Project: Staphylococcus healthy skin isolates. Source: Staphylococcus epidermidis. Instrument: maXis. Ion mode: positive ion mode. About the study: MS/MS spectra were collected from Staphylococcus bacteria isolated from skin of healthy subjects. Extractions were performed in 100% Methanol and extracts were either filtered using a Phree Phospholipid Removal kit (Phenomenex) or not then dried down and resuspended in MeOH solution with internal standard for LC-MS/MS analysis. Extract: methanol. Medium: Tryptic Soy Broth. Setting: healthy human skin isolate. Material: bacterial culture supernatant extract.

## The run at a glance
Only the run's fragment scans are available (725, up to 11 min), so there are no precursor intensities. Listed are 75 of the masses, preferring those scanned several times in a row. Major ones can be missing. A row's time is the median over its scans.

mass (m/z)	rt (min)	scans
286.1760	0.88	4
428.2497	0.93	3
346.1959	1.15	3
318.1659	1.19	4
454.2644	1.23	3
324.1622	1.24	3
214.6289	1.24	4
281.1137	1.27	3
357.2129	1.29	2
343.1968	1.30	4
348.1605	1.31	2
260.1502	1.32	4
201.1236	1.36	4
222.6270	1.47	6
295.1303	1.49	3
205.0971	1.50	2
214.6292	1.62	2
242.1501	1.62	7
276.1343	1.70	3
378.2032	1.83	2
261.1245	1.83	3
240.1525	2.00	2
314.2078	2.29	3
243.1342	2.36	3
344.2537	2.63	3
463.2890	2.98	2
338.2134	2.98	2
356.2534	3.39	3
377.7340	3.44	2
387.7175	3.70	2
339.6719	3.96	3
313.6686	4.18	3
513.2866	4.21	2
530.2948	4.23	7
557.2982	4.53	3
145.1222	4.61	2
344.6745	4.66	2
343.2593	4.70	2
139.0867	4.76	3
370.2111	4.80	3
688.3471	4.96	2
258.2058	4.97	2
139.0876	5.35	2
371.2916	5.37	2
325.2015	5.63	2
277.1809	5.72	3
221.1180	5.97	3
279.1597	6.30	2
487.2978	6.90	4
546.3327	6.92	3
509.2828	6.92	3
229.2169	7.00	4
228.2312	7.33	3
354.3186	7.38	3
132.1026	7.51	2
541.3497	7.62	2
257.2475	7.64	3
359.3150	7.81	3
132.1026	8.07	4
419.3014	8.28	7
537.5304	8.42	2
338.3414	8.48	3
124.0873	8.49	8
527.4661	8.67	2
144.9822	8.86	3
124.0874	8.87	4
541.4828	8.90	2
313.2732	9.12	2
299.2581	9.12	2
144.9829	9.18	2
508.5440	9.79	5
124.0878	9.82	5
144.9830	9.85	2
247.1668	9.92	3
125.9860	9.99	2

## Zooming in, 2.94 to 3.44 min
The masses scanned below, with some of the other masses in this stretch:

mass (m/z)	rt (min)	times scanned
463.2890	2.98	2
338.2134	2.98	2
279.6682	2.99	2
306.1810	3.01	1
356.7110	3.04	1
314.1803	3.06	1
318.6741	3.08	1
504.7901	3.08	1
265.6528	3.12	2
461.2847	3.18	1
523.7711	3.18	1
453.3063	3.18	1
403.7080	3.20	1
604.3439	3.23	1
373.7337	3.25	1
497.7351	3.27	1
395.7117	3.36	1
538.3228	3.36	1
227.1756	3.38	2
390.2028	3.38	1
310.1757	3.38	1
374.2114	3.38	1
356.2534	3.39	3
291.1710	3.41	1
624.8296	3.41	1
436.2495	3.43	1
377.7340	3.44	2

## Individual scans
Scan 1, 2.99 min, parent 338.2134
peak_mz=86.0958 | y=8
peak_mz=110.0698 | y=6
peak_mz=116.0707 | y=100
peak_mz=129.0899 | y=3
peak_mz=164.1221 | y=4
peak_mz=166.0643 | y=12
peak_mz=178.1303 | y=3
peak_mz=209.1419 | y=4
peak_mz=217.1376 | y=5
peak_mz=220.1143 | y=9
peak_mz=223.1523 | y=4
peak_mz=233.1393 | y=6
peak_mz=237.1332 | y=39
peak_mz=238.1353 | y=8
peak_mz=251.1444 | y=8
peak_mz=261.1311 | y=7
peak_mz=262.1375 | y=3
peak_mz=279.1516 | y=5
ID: Fragments with one fitting formula: 116.0707 C5H10NO2+, 86.0958 C5H12N+.

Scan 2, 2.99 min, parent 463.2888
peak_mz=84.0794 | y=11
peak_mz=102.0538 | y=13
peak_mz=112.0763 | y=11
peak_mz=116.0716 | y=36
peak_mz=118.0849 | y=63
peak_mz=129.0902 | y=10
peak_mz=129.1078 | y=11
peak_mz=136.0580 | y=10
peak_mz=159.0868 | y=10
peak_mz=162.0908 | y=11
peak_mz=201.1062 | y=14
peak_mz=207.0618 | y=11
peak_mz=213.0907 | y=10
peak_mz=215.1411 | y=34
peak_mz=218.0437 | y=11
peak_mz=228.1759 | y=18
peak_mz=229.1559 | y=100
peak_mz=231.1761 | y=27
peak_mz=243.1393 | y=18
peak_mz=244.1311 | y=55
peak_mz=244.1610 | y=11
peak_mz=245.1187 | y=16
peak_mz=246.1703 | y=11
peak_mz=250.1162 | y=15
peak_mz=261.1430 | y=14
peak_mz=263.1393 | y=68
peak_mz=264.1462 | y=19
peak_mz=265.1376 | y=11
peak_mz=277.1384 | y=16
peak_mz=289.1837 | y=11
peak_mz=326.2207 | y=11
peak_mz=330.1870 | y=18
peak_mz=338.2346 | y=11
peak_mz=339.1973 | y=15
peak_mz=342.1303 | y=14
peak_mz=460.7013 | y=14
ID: Ion formula probably C22H40N4NaO5+. Another ion of the same compound would help confirm this. Confidence 0.63.
Annotated peaks: m/z 84.0794 C5H10N+; m/z 102.0538 C4H8NO2+; m/z 112.0763 C6H10NO+; m/z 116.0716 C5H10NO2+; m/z 118.0849 C5H12NO2+; m/z 129.0902 C7H13O2+; m/z 162.0908 C10H12NO+; m/z 228.1759 C16H22N+; m/z 231.1761 C16H23O+; m/z 243.1393 C16H19O2+; m/z 244.1610 C9H23N3NaO3+; m/z 246.1703 C12H24NO4+; m/z 265.1376 C13H22NaO4+; m/z 277.1384 C14H22NaO4+; m/z 338.2346 C19H32NO4+; m/z 339.1973 C14H28N4NaO4+

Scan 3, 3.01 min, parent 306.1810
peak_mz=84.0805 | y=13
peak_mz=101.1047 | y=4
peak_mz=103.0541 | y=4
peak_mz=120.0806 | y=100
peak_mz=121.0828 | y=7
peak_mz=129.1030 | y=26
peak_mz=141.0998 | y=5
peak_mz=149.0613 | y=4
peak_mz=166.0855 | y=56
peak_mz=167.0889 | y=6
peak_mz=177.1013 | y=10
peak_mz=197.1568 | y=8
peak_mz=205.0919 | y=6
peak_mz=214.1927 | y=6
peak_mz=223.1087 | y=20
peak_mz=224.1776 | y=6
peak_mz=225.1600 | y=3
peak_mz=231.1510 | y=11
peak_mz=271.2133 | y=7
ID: Losses from the precursor: C2H5NO2 to 231.1510. Fragments with one fitting formula: 84.0805 C5H10N+. Formula candidates: C16H24N3O3+, score 0.44.

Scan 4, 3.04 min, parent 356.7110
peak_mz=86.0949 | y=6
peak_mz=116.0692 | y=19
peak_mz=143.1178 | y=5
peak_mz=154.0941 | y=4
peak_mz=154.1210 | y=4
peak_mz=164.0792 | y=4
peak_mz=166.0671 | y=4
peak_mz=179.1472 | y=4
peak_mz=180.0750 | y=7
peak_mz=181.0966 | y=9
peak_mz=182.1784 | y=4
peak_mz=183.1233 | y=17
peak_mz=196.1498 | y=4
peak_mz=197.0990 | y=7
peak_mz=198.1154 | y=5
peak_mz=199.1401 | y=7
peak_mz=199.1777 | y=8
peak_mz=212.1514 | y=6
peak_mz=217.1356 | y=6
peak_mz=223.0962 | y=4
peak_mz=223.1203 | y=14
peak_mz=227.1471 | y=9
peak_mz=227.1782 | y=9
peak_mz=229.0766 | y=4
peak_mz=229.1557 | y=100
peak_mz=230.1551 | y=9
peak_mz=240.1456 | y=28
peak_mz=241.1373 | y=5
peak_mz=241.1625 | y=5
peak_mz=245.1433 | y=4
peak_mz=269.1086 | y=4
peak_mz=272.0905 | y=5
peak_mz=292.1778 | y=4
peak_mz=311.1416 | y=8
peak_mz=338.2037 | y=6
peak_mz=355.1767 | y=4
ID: Fragments with one fitting formula: 116.0692 C5H10NO2+, 86.0949 C5H12N+.

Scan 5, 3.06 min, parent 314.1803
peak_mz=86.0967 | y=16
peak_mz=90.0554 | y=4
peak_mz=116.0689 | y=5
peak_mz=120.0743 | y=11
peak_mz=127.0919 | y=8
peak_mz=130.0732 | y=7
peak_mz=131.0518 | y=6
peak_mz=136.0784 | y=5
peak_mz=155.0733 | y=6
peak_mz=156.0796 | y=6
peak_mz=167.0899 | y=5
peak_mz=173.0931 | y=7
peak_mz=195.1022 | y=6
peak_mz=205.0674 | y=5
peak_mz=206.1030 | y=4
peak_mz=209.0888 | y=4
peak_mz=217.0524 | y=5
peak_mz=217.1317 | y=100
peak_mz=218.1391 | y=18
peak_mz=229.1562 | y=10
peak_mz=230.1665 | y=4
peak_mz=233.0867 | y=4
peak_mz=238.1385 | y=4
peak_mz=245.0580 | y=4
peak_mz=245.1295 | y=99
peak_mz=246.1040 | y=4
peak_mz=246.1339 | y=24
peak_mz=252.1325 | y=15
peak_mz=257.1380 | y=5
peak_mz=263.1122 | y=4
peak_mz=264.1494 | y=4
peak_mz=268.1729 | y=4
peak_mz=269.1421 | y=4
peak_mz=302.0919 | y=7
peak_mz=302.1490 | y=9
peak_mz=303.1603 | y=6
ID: Fragments with one fitting formula: 116.0689 C5H10NO2+, 86.0967 C5H12N+. Commonly read as 86.0967 (leucine or isoleucine immonium), though other structures fit.

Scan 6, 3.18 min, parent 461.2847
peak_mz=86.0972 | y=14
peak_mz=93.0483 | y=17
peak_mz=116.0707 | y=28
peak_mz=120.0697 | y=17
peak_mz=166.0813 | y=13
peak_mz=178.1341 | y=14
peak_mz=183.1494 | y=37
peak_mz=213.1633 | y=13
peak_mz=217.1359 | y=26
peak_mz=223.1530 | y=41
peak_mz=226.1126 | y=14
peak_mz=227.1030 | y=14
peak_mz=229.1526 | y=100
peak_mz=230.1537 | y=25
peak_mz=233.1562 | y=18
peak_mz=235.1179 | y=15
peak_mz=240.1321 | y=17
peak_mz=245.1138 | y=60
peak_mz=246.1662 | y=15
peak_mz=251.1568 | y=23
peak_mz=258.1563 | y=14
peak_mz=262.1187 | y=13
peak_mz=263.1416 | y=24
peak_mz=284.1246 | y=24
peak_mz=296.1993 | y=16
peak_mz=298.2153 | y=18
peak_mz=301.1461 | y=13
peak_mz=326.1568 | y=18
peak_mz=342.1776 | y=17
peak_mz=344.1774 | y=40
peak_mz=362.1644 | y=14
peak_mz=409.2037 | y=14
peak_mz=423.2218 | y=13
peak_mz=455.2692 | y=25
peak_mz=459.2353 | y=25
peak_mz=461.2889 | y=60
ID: Fragments with one fitting formula: 116.0707 C5H10NO2+, 86.0972 C5H12N+.

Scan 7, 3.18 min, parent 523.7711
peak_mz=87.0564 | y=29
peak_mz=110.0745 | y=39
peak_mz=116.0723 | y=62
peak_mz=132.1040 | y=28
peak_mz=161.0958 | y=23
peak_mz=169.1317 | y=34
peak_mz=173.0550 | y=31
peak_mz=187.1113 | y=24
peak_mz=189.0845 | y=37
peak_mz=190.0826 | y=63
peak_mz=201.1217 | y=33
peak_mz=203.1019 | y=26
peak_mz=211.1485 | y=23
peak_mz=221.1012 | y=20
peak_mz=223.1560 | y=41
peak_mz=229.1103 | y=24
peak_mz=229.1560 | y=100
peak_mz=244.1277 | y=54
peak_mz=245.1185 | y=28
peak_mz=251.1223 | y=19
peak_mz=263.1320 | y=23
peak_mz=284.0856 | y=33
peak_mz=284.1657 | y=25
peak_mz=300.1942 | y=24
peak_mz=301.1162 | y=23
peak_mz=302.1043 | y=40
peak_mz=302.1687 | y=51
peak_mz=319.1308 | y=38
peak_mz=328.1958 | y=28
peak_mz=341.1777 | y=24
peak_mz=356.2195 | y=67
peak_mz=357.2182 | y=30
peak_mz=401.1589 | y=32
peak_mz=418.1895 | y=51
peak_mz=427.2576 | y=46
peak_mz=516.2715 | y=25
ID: Fragments with one fitting formula: 116.0723 C5H10NO2+, 87.0564 C3H7N2O+.

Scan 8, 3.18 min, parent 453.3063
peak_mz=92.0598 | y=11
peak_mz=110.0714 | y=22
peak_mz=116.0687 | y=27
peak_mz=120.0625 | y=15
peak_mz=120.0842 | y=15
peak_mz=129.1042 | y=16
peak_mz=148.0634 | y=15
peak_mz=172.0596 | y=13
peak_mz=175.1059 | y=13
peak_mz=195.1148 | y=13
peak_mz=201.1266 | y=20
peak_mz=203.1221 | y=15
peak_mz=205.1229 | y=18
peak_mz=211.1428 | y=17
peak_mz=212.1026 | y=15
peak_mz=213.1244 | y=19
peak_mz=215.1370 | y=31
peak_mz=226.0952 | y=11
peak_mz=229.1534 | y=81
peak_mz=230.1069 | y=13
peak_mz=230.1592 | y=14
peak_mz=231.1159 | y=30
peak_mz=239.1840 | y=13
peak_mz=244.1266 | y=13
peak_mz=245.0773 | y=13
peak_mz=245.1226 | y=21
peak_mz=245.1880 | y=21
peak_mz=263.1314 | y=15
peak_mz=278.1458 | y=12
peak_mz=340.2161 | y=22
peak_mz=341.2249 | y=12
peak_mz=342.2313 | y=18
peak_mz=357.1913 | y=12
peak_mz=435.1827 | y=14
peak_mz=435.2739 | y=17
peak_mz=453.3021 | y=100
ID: Ion formula probably C23H41N4O5+. A better scan would help confirm this. Confidence 0.76.
Annotated peaks: m/z 110.0714 C5H8N3+; m/z 172.0596 C7H10NO4+; m/z 175.1059 C7H15N2O3+; m/z 201.1266 C14H17O+; m/z 205.1229 C13H17O2+; m/z 211.1428 C11H19N2O2+; m/z 212.1026 C9H14N3O3+; m/z 213.1244 C10H17N2O3+; m/z 215.1370 C10H19N2O3+; m/z 226.0952 C13H12N3O+; m/z 229.1534 C11H21N2O3+; m/z 231.1159 C18H15+; m/z 239.1840 C12H23N4O+; m/z 244.1266 C10H18N3O4+; m/z 245.1226 C9H17N4O4+; m/z 341.2249 C21H29N2O2+; m/z 453.3021 precursor

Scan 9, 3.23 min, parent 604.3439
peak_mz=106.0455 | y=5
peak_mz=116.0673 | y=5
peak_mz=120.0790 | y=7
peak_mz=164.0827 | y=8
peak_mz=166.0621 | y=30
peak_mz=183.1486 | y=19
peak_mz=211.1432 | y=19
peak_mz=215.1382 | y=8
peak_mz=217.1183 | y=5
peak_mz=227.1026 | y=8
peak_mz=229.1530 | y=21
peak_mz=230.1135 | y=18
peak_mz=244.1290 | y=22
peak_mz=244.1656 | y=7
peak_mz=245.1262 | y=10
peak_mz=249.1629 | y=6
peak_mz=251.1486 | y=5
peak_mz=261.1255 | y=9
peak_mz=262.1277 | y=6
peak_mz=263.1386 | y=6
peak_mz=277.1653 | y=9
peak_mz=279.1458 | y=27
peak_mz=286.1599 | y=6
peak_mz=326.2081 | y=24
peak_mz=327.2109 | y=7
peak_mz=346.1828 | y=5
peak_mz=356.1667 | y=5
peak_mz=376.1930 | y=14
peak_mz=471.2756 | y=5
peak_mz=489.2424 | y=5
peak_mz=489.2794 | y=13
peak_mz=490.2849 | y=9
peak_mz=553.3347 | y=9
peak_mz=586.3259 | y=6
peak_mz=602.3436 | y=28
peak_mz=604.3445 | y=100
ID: Likely formula C29H45N7O7 ([M+H]+, ion C29H46N7O7+). A better scan would help confirm this. Confidence 0.76.
Annotated peaks: m/z 120.0790 C8H10N+; m/z 164.0827 C8H10N3O+; m/z 183.1486 C10H19N2O+; m/z 211.1432 C11H19N2O2+; m/z 215.1382 C10H19N2O3+; m/z 229.1530 C11H21N2O3+; m/z 244.1656 C11H22N3O3+; m/z 249.1629 C19H21+; m/z 263.1386 C14H19N2O3+; m/z 489.2424 C23H33N6O6+; m/z 604.3445 precursor

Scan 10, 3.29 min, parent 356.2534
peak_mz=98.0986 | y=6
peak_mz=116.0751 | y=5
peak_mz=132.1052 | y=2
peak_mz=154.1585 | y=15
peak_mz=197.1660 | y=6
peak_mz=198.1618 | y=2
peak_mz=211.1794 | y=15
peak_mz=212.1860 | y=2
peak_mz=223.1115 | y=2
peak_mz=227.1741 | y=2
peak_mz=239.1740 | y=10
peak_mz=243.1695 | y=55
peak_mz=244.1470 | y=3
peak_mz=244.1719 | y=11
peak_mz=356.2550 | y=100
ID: Likely formula C18H33N3O4 ([M+H]+, ion C18H34N3O4+). Confidence 0.74. Likely class: Carboxylic acids and derivatives. A better scan would help confirm this.
Annotated peaks: m/z 154.1585 C10H20N+; m/z 197.1660 C11H21N2O+; m/z 211.1794 C12H23N2O+; m/z 227.1741 C12H23N2O2+; m/z 239.1740 C13H23N2O2+; m/z 243.1695 C12H23N2O3+; m/z 356.2550 precursor

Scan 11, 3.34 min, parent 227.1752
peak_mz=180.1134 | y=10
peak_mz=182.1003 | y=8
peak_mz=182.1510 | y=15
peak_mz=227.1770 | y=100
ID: Composition C12H23N2O2+; not identified further. A better scan would help confirm this.

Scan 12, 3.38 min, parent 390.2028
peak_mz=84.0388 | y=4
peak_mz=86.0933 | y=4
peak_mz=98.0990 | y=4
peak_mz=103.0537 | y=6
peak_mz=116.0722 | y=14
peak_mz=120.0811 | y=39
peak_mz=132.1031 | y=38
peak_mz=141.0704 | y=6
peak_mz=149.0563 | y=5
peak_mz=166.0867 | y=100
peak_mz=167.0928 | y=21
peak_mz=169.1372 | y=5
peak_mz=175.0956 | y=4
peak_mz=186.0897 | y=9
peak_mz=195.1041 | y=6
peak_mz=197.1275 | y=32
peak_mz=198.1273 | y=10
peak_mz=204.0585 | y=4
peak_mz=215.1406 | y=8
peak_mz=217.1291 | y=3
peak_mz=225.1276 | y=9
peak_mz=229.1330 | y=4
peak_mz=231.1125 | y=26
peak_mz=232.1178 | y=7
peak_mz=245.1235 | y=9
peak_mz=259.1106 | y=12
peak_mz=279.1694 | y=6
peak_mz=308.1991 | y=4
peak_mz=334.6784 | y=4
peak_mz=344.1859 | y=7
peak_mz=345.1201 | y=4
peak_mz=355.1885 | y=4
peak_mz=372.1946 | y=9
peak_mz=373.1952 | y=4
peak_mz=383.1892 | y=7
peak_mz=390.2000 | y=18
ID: Ion formula probably C20H28N3O5+. Confidence 0.57.
Annotated peaks: m/z 103.0537 C8H7+; m/z 116.0722 C5H10NO2+; m/z 120.0811 C8H10N+; m/z 132.1031 C6H14NO2+; m/z 141.0704 C11H9+; m/z 149.0563 C4H9N2O4+; m/z 166.0867 C9H12NO2+; m/z 175.0956 C8H15O4+; m/z 186.0897 C12H12NO+; m/z 197.1275 C10H17N2O2+; m/z 198.1273 C14H16N+; m/z 225.1276 C16H17O+; m/z 231.1125 C13H15N2O2+; m/z 259.1106 C19H15O+; m/z 279.1694 C15H23N2O3+; m/z 372.1946 C20H26N3O4+ (loss of H2O); m/z 390.2000 precursor

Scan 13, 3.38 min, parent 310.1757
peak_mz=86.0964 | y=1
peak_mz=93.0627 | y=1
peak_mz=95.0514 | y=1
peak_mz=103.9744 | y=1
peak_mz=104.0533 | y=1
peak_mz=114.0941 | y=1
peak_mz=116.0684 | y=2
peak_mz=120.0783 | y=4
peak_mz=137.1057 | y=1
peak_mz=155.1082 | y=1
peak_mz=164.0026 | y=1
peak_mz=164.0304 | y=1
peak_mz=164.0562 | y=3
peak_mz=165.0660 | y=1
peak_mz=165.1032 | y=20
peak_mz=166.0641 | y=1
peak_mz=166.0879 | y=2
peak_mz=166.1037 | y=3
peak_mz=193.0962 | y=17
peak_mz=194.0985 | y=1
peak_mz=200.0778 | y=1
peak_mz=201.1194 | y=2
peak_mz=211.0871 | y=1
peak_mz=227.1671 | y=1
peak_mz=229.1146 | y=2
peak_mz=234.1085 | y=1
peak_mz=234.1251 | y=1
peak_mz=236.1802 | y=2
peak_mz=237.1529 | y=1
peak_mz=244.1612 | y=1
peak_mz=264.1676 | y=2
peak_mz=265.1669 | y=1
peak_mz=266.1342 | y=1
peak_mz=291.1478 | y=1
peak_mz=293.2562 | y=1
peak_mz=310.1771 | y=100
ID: Ion formula probably C15H24N3O4+. Confidence 0.57.
Annotated peaks: m/z 86.0964 C5H12N+; m/z 137.1057 C8H13N2+; m/z 155.1082 C9H15O2+; m/z 165.1032 C9H13N2O+; m/z 166.0641 C12H8N+; m/z 166.0879 C9H12NO2+; m/z 193.0962 C10H13N2O2+; m/z 264.1676 C14H22N3O2+ (loss of CH2O2); m/z 310.1771 precursor

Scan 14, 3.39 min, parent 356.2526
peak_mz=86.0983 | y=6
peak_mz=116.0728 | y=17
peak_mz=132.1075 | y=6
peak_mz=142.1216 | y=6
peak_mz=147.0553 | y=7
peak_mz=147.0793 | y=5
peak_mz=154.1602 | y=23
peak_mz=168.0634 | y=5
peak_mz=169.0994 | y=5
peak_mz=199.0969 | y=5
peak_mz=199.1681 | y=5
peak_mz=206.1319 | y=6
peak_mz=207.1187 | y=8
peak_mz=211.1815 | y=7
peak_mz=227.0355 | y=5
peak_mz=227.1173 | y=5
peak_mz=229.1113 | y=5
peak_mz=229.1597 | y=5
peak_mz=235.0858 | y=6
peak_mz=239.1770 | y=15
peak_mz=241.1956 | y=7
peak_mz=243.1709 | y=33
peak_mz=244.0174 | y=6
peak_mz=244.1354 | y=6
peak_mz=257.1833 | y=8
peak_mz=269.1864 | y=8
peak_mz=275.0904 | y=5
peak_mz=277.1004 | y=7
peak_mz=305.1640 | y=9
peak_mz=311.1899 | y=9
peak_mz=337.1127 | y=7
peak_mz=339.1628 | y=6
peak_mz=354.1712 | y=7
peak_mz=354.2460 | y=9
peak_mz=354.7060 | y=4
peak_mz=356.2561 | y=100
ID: Ion formula probably C18H34N3O4+. Confidence 0.87. Likely class: Carboxylic acids and derivatives. A better scan would help confirm this.
Annotated peaks: m/z 142.1216 C8H16NO+; m/z 147.0553 C8H7N2O+; m/z 147.0793 C10H11O+; m/z 154.1602 C10H20N+; m/z 168.0634 C8H10NO3+; m/z 169.0994 C13H13+; m/z 199.0969 C10H15O4+; m/z 199.1681 C12H23O2+; m/z 211.1815 C12H23N2O+; m/z 229.1597 C16H21O+; m/z 239.1770 C13H23N2O2+; m/z 243.1709 C12H23N2O3+; m/z 257.1833 C13H25N2O3+ (loss of C5H9NO); m/z 269.1864 C14H25N2O3+ (loss of C4H9NO); m/z 356.2561 precursor

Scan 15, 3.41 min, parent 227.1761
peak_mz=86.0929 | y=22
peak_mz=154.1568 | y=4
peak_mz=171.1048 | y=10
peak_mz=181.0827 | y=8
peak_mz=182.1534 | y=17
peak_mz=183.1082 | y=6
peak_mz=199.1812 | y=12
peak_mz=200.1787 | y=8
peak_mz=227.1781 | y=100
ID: Losses from the precursor: CO to 199.1812, CH3NO to 182.1534.

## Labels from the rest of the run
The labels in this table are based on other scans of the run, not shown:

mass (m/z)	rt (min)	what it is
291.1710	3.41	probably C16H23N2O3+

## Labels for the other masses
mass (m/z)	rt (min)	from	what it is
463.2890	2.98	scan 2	tentatively C22H40N4NaO5+
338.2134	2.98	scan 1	unknown
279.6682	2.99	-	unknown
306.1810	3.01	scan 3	unknown
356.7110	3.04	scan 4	unknown
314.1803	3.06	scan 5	unknown
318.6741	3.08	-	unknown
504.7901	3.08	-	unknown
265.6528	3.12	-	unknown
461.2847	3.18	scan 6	unknown
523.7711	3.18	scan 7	unknown
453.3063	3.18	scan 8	tentatively C23H41N4O5+
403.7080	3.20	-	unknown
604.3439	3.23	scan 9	probably C29H45N7O7 [M+H]+
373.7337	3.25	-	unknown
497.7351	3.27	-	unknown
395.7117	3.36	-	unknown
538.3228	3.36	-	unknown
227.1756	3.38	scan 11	probably C12H23N2O2+
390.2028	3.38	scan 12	tentatively C20H28N3O5+
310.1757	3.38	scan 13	tentatively C15H24N3O4+
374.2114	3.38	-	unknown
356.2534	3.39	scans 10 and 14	probably C18H33N3O4 [M+H]+
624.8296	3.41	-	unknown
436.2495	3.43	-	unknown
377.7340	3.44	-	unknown